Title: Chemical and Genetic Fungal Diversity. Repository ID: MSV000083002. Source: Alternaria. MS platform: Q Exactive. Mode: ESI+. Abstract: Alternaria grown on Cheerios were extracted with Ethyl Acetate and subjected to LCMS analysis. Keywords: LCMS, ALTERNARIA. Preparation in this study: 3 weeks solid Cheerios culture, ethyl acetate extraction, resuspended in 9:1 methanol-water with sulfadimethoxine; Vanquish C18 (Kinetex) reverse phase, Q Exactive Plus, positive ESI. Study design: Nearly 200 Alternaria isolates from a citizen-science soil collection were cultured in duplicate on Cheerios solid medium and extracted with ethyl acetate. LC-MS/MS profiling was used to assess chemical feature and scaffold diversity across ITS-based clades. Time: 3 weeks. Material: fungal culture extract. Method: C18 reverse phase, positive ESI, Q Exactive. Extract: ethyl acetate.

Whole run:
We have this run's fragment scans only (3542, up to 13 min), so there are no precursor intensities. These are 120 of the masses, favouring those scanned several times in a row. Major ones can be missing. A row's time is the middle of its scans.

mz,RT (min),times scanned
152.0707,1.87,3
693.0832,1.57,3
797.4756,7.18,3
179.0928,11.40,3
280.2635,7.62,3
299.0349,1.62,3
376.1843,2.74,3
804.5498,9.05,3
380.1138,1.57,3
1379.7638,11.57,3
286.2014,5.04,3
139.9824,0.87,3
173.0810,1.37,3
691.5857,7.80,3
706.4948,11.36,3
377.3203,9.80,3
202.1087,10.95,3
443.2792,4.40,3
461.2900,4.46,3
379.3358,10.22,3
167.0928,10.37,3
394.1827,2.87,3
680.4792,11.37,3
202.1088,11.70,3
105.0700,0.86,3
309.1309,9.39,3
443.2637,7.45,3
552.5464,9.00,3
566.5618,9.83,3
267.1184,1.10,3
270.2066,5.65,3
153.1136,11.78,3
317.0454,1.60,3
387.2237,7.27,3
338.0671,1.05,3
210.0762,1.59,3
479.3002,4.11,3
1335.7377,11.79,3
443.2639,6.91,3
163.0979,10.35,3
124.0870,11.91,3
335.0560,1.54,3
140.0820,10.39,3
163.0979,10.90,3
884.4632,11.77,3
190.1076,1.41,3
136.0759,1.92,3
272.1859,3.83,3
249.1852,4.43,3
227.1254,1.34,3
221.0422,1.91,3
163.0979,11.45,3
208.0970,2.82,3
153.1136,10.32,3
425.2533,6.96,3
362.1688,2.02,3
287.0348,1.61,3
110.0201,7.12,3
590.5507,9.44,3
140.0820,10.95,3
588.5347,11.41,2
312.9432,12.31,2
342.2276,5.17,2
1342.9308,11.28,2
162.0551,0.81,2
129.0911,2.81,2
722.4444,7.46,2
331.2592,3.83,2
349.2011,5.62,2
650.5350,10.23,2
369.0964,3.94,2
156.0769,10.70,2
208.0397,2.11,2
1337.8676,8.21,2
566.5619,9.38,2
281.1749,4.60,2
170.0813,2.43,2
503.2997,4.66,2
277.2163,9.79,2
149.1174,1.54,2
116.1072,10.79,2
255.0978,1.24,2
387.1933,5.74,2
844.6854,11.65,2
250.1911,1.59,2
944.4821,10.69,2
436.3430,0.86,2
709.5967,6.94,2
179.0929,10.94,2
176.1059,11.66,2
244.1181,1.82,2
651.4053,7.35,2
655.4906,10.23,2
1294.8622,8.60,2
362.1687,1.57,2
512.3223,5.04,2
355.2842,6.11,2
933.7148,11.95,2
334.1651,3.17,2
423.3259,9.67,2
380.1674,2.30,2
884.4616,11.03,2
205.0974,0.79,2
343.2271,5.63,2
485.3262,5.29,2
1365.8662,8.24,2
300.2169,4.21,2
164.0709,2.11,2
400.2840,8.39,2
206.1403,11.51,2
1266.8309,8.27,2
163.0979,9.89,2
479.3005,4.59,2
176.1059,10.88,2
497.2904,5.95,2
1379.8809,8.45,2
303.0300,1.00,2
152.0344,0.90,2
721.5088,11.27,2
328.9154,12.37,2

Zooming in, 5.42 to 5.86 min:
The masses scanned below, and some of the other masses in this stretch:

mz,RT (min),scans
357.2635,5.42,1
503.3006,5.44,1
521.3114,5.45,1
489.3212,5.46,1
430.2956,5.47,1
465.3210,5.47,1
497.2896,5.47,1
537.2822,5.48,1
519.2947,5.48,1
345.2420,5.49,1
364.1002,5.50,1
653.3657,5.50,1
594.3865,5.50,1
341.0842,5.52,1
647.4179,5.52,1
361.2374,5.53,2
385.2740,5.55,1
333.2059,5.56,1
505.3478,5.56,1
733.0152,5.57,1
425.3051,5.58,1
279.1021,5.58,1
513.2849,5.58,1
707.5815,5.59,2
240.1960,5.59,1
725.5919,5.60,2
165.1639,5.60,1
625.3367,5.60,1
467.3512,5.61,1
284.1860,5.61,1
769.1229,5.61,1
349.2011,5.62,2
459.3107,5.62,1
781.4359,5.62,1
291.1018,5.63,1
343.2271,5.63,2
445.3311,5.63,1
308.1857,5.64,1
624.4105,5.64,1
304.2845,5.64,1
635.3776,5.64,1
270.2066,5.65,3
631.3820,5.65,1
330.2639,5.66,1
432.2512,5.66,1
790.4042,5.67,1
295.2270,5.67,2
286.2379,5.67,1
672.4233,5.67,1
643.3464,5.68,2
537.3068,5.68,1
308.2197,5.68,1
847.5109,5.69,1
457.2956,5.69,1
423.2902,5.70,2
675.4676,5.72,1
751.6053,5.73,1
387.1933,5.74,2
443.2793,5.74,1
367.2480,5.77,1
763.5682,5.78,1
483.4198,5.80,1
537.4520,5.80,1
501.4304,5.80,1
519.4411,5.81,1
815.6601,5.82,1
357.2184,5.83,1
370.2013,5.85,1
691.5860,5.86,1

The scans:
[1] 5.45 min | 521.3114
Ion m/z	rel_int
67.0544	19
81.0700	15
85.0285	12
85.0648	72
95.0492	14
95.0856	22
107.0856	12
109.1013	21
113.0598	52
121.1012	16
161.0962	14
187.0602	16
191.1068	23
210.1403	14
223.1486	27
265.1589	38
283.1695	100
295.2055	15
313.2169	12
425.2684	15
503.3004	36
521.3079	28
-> Fragment formulas: 503.3004 C29H43O7+, 283.1695 C19H23O2+, 265.1589 C19H21O+, 223.1486 C17H19+, 113.0598 C6H9O2+, 85.0648 C5H9O+. Ion formula C29H45O8+; adduct and structure open.

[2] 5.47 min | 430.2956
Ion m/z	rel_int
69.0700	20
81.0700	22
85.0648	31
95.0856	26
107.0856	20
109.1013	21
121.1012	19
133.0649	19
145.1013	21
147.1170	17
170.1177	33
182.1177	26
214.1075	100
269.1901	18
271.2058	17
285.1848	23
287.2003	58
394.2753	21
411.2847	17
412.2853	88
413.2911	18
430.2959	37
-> Ion formula C26H40NO4+; adduct and structure open.

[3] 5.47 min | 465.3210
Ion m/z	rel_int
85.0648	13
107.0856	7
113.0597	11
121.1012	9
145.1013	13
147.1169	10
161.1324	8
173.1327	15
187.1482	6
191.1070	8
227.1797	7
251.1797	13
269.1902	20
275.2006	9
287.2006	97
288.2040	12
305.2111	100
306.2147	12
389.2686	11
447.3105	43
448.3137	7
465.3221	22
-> Ion formula C27H45O6+; adduct and structure open.

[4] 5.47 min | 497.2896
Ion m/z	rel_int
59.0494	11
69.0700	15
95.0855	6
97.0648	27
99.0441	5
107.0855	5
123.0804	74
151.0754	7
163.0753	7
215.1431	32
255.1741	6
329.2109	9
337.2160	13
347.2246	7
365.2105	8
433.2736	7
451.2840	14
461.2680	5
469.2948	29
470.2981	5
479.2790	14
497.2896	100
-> Fragments: 469.2948 C29H41O5+, 451.2840 C29H39O4+, 215.1431 C15H19O+, 123.0804 C8H11O+, 97.0648 C6H9O+, 69.0700 C5H9+. Ion formula C30H41O6+; adduct and structure open.

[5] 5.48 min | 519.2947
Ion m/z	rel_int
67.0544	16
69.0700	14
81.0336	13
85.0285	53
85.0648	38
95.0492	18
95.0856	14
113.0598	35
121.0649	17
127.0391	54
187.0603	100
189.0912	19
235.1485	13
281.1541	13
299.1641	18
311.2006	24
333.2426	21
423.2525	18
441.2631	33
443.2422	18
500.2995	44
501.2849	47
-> Ion formula C29H43O8+; adduct and structure open.

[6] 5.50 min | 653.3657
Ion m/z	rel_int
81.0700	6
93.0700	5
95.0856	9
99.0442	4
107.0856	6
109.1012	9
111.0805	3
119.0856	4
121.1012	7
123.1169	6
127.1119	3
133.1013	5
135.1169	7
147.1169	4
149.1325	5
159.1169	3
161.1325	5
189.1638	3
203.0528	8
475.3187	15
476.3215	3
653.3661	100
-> Fragments: 475.3187 C30H44NaO3+, 203.0528 C6H12NaO6+, 109.1012 C8H13+, 95.0856 C7H11+. Best ion formula, uncertain: C36H54NaO9+.

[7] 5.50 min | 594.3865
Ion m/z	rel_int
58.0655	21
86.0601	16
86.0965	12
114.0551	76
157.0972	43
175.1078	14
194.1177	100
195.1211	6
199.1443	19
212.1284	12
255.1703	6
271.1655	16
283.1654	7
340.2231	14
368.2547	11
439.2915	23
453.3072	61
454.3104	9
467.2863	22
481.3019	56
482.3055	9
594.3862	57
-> Assigned product ions: 481.3019 C24H41N4O6+, 453.3072 C23H41N4O5+, 194.1177 C11H16NO2+, 114.0551 C5H8NO2+. C30H52N5O7+; most likely C30H51N5O7 as [M+H]+. No structure assigned.
Structure candidates for C30H51N5O7 [M+H]+, most likely first: Destruxin B, CCC(C)C1N=C(O)C2CCCN2C(=O)C(CC(C)C)OC(=O)CCN=C(O)C(C)N(C)C(=O)C(C(C)C)N(C)C1=O (0.10); Bursaphelocide-B, CCC(C)C1N=C(O)C2CCCN2C(=O)C(C(C)CC)OC(=O)CCN=C(O)C(C)N(C)C(=O)C(C(C)C)N(C)C1=O (0.05); none of these (0.85)

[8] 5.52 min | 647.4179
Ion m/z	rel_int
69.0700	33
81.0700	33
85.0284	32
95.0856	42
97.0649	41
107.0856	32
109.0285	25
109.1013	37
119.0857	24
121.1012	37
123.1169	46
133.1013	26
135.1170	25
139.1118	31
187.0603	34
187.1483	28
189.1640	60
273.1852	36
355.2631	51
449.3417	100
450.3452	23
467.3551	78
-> Assigned product ions: 449.3417 C31H45O2+, 355.2631 C24H35O2+, 189.1640 C14H21+, 109.1013 C8H13+, 97.0649 C6H9O+, 95.0856 C7H11+. C37H59O9+; most likely C37H58O9 as [M+H]+. No structure assigned.

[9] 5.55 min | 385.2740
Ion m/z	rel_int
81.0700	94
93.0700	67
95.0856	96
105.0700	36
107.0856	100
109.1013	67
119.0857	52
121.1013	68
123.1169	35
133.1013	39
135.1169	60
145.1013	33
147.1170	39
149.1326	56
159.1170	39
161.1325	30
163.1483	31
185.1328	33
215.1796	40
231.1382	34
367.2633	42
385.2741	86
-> Peaks explained: 107.0856 C8H11+, 95.0856 C7H11+, 81.0700 C6H9+. Ion formula C25H37O3+; adduct and structure open.

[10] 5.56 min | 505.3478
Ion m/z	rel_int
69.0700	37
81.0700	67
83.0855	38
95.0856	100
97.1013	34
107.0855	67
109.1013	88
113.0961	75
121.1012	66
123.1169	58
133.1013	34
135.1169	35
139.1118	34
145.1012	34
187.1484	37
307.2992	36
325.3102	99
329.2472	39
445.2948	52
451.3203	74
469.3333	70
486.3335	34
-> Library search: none. Candidate ion formulas, none certain: C25H49N2O8+, score 0.09. Fragments with one fitting formula: 113.0961 C7H13O+, 109.1013 C8H13+, 107.0855 C8H11+, 95.0856 C7H11+, 81.0700 C6H9+.

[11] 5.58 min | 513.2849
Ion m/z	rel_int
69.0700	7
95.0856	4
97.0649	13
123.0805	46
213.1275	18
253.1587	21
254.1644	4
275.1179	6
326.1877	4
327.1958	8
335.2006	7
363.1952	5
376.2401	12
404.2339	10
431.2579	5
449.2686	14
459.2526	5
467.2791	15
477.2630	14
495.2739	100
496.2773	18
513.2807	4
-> Peaks explained: 495.2739 C30H39O6+, 253.1587 C18H21O+, 123.0805 C8H11O+. Ion formula C30H41O7+; adduct and structure open.

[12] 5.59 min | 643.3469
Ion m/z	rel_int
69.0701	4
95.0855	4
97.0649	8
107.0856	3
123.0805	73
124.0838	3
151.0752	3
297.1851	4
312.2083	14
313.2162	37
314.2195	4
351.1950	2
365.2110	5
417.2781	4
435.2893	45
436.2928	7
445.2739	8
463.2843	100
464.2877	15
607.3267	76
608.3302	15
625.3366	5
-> Assigned product ions: 607.3267 C36H47O8+, 463.2843 C30H39O4+. [M+H]+ of C36H50O10; a weak lead is Sodagnitin C, C=C(C1=CC(=O)C(C)(C)O1)C1CC=C(C2CCC3C2(C)CCC2C(C)(C)C(=O)C(OC(=O)CC(C)(O)CC(=O)O)CC23C)C(O)O1 or something close to it.
Structure candidates for C36H50O10 [M+H]+, most likely first: Sodagnitin C, C=C(C1=CC(=O)C(C)(C)O1)C1CC=C(C2CCC3C2(C)CCC2C(C)(C)C(=O)C(OC(=O)CC(C)(O)CC(=O)O)CC23C)C(O)O1 (0.32); none of these (0.68)

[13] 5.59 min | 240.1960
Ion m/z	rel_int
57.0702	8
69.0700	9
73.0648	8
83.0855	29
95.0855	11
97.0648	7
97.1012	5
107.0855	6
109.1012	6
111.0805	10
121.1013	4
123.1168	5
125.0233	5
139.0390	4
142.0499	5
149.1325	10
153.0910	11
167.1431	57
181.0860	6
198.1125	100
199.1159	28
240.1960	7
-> Ion formula C14H26NO2+; adduct and structure open. Another ion of the same compound would help confirm this. Much of the strong signal is not assigned to this ion.

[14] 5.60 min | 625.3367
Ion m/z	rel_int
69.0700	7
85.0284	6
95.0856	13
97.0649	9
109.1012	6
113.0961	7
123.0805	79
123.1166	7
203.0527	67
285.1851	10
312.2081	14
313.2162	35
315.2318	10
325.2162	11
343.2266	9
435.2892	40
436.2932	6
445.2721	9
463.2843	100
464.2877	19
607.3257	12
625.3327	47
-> Comes out with scan 12, and the two masses fit one molecule, C36H50O10, as [M+H]+ there and [M+H-H2O]+ here. The ion is then C36H49O9+.

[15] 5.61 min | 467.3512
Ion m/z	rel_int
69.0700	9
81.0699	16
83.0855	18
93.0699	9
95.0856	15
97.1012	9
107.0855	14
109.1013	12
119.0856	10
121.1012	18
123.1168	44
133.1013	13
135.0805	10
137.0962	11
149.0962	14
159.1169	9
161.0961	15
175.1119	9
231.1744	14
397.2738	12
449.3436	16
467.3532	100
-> Ion formula C31H47O3+; adduct and structure open.

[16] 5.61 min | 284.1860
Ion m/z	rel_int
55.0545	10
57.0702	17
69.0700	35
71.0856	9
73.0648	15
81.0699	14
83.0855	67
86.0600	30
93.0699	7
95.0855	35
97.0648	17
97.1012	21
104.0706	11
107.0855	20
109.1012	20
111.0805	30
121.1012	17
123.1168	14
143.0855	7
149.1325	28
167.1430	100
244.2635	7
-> Peaks explained: 167.1430 C11H19O+, 95.0855 C7H11+, 83.0855 C6H11+. Ion formula C15H26NO4+; adduct and structure open.

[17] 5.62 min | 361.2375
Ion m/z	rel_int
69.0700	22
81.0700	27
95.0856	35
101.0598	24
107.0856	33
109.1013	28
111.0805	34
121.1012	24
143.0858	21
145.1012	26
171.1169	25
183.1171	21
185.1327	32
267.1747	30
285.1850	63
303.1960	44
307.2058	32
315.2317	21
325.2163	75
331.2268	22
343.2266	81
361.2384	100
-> C22H33O4+; most likely C22H32O4 as [M+H]+. No structure assigned.

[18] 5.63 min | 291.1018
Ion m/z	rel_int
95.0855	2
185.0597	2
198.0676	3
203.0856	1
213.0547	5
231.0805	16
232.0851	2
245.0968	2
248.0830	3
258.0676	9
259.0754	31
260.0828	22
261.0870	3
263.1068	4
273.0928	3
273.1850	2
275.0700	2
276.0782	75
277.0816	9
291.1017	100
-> Ion formula C19H15O3+; adduct and structure open.

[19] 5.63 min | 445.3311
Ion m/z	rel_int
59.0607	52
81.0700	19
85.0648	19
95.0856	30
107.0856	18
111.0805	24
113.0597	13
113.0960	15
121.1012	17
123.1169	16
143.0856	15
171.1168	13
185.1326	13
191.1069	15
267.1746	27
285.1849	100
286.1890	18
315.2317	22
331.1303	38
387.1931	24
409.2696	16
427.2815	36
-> Peaks explained: 285.1849 C19H25O2+, 111.0805 C7H11O+, 95.0856 C7H11+. Ion formula C28H45O4+; adduct and structure open.

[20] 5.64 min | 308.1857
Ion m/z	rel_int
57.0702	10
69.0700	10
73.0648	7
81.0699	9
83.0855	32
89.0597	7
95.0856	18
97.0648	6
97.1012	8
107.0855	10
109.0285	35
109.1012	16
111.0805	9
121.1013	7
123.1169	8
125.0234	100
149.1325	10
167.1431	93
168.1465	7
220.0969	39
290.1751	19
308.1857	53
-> Assigned product ions: 167.1431 C11H19O+, 125.0234 C6H5O3+. Ion formula C17H26NO4+; adduct and structure open.

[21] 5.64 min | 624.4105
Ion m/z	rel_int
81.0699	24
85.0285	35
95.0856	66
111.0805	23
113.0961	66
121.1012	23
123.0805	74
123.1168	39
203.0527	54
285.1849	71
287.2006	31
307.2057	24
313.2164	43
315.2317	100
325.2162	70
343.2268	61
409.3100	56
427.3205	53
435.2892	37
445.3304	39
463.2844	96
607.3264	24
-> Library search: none. No confident formula. Fragments with one fitting formula: 123.0805 C8H11O+, 113.0961 C7H13O+, 95.0856 C7H11+, 85.0285 C4H5O2+, 81.0699 C6H9+.

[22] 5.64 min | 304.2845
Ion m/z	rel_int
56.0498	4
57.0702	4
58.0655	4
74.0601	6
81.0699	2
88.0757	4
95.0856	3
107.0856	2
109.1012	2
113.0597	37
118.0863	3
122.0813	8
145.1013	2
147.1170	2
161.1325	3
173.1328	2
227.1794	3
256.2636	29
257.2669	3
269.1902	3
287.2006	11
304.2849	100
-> Assigned product ions: 256.2636 C16H34NO+, 113.0597 C6H9O2+. [M+H]+ of C17H37NO3; a weak lead is N,N-bis(2-hydroxyethyl)tridecan-1-amine oxide, CCCCCCCCCCCCC[N+]([O-])(CCO)CCO or something close to it.

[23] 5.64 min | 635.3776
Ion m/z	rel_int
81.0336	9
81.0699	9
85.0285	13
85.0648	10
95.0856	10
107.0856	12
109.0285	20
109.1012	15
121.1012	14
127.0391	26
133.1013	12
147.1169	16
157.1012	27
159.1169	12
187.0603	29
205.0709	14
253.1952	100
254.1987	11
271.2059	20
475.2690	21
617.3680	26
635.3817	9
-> C35H55O10+; most likely C35H54O10 as [M+H]+. No structure assigned.

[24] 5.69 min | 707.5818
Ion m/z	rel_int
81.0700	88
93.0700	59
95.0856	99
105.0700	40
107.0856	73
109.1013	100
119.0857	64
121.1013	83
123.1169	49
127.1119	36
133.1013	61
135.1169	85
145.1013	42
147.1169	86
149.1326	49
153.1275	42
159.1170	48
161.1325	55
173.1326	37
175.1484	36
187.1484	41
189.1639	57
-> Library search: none. Candidate ion formulas, none certain: C43H79O7+, score 0.86. Top candidate: [M+H]+ of C43H78O7. Fragments with one fitting formula: 147.1169 C11H15+, 135.1169 C10H15+, 109.1013 C8H13+, 95.0856 C7H11+, 81.0700 C6H9+.

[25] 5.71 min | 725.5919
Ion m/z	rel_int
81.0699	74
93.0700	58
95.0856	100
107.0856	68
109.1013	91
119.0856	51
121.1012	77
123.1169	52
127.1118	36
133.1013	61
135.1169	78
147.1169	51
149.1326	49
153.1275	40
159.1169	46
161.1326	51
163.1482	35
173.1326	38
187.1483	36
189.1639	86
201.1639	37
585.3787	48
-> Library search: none. Candidate ion formulas, none certain: C43H81O8+, score 0.78. Top candidate: [M+H]+ of C43H80O8. Under C43H81O8+: assigned ions: 189.1639 C14H21+, 135.1169 C10H15+, 109.1013 C8H13+, 107.0856 C8H11+, 95.0856 C7H11+, 81.0699 C6H9+.

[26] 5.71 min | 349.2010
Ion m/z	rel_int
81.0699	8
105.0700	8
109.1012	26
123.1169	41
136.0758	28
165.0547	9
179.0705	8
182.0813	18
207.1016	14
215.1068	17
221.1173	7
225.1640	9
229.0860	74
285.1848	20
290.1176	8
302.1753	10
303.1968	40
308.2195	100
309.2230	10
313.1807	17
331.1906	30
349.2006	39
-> Peaks explained: 331.1906 C20H27O4+, 109.1012 C8H13+. C20H29O5+; most likely C20H28O5 as [M+H]+. No structure assigned.

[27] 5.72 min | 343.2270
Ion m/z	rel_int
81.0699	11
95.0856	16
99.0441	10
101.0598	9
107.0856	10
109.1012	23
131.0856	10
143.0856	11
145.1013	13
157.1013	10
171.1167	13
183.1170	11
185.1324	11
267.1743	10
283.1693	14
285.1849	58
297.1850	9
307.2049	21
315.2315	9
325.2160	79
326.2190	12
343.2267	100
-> Ion formula C22H31O3+; adduct and structure open.

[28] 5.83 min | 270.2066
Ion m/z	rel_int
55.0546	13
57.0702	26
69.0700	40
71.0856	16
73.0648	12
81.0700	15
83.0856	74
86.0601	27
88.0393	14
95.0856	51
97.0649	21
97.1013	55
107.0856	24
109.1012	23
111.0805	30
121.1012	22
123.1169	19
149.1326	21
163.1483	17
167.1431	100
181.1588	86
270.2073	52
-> Ion formula C15H28NO3+; adduct and structure open.

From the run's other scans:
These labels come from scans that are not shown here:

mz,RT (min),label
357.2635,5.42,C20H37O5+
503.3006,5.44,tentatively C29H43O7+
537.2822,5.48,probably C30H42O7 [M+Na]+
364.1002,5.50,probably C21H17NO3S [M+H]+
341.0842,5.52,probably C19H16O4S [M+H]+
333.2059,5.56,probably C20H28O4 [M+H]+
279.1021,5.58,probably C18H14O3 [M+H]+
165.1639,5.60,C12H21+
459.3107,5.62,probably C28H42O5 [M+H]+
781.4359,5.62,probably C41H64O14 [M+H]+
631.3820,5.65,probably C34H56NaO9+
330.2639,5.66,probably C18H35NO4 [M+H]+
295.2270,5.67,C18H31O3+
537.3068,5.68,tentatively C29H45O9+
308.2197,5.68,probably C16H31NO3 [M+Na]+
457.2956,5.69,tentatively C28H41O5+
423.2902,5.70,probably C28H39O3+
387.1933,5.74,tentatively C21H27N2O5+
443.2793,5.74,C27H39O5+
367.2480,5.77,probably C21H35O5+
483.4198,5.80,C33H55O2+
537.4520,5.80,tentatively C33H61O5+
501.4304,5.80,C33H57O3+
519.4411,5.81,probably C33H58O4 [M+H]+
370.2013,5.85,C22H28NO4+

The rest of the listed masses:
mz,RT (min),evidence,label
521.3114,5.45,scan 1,C29H45O8+
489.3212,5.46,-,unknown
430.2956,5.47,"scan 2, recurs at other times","C26H40NO4+ (perhaps background, or a peak's tail)"
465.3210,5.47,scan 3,C27H45O6+
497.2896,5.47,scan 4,C30H41O6+
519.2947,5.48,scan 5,C29H43O8+
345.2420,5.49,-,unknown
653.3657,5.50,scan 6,tentatively C36H54NaO9+
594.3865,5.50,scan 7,probably C30H51N5O7 [M+H]+
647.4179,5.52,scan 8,probably C37H58O9 [M+H]+
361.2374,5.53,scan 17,probably C22H32O4 [M+H]+
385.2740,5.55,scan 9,C25H37O3+
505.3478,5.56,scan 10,unknown
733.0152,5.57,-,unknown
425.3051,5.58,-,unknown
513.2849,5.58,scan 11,C30H41O7+
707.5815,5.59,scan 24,unknown
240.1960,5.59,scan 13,probably C14H26NO2+ (the spectrum may be mixed)
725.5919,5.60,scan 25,unknown
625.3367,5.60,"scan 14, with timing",probably [M+H-H2O]+ of the molecule that gives 643.3464 (tentatively Sodagnitin C or an isomer)
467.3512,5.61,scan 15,C31H47O3+
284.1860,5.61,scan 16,C15H26NO4+
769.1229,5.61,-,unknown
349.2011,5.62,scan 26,probably C20H28O5 [M+H]+
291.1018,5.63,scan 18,C19H15O3+
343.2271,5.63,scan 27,C22H31O3+
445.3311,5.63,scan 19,C28H45O4+
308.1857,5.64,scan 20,C17H26NO4+
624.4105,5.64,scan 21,unknown
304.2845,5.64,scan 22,"tentatively N,N-bis(2-hydroxyethyl)tridecan-1-amine oxide or an isomer, C17H37NO3 [M+H]+, usually a lab contaminant"
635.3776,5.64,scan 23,probably C35H54O10 [M+H]+
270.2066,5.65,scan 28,C15H28NO3+
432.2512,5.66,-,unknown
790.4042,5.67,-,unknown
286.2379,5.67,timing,probably [M+H]+ of the molecule that gives 308.2197 (C16H31NO3)
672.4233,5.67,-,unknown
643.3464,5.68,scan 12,"tentatively Sodagnitin C or an isomer, C36H50O10 [M+H]+"
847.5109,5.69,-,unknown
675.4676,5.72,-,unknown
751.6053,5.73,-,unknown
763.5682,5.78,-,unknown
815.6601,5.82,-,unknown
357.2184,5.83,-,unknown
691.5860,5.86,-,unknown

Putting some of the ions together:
- At 5.68 min, 2 masses probably come from one molecule, tentatively Sodagnitin C or an isomer (C36H50O10): 643.3464 [M+H]+ and 625.3367 [M+H-H2O]+.
- At 5.68 min, 2 masses probably come from one molecule, C16H31NO3: 308.2197 [M+Na]+ and 286.2379 [M+H]+.